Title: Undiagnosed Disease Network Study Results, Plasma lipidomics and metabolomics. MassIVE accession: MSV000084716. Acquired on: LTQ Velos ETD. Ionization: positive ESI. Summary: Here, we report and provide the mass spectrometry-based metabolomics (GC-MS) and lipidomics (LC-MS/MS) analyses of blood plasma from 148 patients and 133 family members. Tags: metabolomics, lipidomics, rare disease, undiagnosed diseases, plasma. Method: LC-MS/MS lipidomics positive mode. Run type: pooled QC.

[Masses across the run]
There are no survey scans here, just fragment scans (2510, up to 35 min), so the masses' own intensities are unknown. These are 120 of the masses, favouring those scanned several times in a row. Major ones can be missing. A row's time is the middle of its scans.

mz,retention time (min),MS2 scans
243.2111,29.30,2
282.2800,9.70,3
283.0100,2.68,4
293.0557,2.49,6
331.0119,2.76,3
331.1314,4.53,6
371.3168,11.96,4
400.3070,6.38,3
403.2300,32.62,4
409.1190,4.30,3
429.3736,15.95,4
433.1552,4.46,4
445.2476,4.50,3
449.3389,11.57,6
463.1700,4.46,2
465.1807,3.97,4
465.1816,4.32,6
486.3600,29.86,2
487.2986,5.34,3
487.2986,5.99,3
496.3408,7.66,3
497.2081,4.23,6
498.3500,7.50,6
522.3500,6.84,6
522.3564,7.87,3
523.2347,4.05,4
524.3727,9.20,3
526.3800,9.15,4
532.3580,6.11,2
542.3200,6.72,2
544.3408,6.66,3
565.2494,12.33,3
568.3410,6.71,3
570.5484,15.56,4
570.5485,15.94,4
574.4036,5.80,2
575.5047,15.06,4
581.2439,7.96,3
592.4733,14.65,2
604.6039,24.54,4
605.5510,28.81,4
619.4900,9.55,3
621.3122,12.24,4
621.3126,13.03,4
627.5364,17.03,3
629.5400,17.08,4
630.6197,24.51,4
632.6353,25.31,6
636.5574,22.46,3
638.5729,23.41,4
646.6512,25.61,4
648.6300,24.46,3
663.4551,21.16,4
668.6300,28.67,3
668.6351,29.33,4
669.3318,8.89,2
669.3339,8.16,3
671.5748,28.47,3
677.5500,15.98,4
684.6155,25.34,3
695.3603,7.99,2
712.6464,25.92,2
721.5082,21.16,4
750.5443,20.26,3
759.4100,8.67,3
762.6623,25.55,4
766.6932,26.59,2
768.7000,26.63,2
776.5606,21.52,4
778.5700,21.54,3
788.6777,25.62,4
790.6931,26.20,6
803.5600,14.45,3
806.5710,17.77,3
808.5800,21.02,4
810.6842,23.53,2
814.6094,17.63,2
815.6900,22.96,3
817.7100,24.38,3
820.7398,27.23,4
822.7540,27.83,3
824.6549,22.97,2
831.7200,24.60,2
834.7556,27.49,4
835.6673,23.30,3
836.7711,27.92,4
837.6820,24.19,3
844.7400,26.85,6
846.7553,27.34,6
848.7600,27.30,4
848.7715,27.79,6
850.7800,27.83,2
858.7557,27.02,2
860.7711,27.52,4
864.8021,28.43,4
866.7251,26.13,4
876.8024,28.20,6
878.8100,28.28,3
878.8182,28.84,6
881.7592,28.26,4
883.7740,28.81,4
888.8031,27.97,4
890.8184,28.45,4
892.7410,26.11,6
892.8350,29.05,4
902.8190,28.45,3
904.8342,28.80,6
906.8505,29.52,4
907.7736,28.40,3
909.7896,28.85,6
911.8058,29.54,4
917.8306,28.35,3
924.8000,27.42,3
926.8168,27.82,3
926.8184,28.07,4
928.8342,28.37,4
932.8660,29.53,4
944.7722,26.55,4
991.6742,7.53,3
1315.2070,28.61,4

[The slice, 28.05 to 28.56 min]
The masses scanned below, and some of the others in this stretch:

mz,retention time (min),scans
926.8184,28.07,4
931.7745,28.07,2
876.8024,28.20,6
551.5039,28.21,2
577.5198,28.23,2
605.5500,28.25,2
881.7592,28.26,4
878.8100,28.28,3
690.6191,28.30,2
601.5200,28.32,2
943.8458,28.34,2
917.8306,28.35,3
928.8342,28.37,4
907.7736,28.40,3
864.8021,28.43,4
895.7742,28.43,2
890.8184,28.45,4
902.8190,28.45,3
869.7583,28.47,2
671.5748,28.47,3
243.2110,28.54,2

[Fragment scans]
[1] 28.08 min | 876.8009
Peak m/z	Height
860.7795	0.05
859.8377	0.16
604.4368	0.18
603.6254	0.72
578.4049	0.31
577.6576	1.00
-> Composition C55H106NO6+; not identified further. A better scan would help confirm this.

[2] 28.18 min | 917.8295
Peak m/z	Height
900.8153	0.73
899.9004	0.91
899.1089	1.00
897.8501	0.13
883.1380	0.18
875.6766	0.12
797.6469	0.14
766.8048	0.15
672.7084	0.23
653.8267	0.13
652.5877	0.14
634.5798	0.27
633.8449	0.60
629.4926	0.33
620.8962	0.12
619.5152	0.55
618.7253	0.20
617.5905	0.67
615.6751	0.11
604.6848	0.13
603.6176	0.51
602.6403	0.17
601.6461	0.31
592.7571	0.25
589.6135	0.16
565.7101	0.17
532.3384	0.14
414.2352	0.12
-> Ion formula probably C57H109N2O6+. This ion alone may not settle the call.

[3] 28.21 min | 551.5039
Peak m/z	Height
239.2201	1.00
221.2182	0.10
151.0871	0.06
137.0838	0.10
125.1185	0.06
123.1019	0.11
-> Composition C35H67O4+; not identified further. A better scan would help confirm this.

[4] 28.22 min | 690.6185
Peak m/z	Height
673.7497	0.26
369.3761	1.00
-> Ion formula probably C47H80NO2+. A better scan would help confirm this.

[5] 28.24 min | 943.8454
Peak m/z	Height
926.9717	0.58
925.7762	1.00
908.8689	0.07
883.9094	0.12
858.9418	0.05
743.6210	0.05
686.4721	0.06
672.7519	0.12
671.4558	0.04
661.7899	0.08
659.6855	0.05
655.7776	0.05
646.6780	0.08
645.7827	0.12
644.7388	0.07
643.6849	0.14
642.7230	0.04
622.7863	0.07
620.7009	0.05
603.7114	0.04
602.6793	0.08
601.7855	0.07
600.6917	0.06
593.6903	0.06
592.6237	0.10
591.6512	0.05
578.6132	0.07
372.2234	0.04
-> Ion formula probably C59H111N2O6+. This ion alone may not settle the call.

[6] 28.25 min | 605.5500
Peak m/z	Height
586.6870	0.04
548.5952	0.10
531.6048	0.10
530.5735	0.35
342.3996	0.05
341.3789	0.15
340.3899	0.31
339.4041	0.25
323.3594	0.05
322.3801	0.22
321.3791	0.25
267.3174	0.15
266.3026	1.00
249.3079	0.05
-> Composition C39H73O4+; not identified further. A better scan would help confirm this.

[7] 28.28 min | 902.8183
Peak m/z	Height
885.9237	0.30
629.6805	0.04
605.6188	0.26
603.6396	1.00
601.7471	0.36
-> Composition C57H108NO6+; not identified further. A better scan would help confirm this.

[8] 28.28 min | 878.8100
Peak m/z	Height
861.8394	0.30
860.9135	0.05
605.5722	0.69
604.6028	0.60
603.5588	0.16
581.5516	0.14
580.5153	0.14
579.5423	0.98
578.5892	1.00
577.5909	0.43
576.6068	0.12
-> Ion formula probably C55H106NO6+. The selected precursor is its M+2 isotope peak.

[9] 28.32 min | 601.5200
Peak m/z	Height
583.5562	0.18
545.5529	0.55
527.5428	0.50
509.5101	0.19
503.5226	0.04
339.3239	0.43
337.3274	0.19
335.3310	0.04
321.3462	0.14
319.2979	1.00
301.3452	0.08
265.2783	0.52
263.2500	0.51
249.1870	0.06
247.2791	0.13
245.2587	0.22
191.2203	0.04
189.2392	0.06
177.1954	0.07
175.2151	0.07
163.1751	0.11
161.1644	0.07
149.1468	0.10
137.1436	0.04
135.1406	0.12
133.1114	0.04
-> Ion formula probably C39H69O4+. A better scan would help confirm this.

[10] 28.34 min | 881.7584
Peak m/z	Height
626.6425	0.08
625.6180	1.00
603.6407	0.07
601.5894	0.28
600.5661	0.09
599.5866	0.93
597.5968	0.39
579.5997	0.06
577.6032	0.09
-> Composition C55H102NaO6+; not identified further. A better scan would help confirm this.

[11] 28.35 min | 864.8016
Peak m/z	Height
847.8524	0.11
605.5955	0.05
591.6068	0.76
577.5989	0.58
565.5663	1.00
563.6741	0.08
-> Ion formula probably C54H106NO6+. A better scan would help confirm this.

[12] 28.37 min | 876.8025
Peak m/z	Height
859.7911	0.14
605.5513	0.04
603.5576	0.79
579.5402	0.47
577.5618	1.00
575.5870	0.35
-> Composition C55H106NO6+; not identified further. A better scan would help confirm this.

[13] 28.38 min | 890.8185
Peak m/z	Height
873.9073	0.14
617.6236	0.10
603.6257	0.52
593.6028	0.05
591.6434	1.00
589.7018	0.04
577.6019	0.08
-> Ion formula probably C56H108NO6+. A better scan would help confirm this.
Annotated peaks:
m/z 591.6434 C41H83O+
m/z 617.6236 C42H81O2+

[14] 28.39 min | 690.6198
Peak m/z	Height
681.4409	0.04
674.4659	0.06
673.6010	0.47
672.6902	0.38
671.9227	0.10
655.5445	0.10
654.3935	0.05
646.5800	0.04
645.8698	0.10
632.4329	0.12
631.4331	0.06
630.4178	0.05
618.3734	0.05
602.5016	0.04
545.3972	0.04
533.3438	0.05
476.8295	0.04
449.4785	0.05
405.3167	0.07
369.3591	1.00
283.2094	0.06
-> Ion formula probably C47H80NO2+.

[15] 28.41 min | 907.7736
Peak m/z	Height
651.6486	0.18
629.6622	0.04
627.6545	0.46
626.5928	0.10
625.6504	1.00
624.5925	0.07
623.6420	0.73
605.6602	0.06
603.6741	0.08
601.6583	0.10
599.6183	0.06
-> Composition C57H104NaO6+; not identified further. A better scan would help confirm this.

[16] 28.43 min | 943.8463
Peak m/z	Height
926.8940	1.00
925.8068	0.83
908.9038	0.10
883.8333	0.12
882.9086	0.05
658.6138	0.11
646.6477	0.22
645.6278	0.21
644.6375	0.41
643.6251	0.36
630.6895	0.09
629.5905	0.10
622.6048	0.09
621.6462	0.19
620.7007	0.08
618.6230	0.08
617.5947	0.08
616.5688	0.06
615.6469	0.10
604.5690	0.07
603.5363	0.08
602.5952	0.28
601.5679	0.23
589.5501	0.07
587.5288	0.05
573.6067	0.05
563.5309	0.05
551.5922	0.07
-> Ion formula probably C59H111N2O6+. This ion alone may not settle the call.

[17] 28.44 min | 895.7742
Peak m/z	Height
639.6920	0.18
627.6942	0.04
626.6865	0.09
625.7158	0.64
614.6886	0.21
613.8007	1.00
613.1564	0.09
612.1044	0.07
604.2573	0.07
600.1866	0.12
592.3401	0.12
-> Composition C56H104NaO6+; not identified further. A better scan would help confirm this.

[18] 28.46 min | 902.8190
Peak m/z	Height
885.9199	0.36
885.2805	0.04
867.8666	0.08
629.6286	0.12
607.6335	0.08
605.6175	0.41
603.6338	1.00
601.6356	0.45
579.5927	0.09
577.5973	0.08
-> Composition C57H108NO6+; not identified further. A better scan would help confirm this.

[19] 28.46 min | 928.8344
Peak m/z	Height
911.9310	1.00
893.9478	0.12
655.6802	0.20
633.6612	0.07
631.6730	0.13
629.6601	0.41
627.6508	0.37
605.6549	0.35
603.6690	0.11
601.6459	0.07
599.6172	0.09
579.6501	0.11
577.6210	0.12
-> Composition C59H110NO6+; not identified further.

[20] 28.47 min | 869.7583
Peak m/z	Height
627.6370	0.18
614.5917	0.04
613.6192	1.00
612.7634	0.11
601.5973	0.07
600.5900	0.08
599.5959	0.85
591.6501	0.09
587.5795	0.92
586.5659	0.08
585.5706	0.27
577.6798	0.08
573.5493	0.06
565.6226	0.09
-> Composition C54H102NaO6+; not identified further. A better scan would help confirm this.

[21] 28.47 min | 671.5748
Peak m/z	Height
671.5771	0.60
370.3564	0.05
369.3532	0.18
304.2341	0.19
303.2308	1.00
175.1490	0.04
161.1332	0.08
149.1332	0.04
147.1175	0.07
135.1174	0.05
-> A weak lead: CE 18:2, C45H76O2, [M+Na]+.
Annotated peaks:
m/z 135.1174 C10H15+
m/z 147.1175 C11H15+
m/z 149.1332 C11H17+
m/z 161.1332 C12H17+
m/z 175.1490 C13H19+
m/z 303.2308 C18H32NaO2+
m/z 369.3532 C27H45+
m/z 671.5771 C45H76NaO2+ precursor

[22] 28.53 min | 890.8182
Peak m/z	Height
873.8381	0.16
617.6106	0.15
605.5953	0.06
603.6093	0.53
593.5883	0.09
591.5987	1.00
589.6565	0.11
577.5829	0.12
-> Ion formula probably C56H108NO6+.
Annotated peaks:
m/z 593.5883 C39H77O3+
m/z 603.6093 C41H79O2+

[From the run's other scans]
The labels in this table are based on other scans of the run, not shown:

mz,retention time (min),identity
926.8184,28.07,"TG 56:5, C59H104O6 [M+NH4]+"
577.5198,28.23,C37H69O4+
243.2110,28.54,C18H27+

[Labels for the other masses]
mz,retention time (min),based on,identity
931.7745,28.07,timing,probably [M+Na]+ of the molecule that gives 926.8184 (TG 56:5)
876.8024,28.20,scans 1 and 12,probably C55H106NO6+
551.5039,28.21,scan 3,probably C35H67O4+
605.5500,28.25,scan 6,probably C39H73O4+
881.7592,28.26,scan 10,probably C55H102NaO6+
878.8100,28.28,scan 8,perhaps an isotope peak of C55H106NO6+
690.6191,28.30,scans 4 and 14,tentatively C47H80NO2+
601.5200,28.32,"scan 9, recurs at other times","tentatively C39H69O4+ (perhaps background, or a peak's tail)"
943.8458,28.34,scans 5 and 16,tentatively C59H111N2O6+
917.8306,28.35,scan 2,tentatively C57H109N2O6+
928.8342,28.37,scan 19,probably C59H110NO6+
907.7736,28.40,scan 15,probably C57H104NaO6+
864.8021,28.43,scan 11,tentatively C54H106NO6+
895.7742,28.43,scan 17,probably C56H104NaO6+
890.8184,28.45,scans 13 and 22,tentatively C56H108NO6+
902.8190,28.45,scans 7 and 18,probably C57H108NO6+
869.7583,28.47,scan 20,probably C54H102NaO6+
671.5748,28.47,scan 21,"tentatively CE 18:2, C45H76O2 [M+Na]+"

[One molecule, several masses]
- At 28.07 min, 2 masses probably come from one molecule, TG 56:5 (C59H104O6): 926.8184 [M+NH4]+ and 931.7745 [M+Na]+.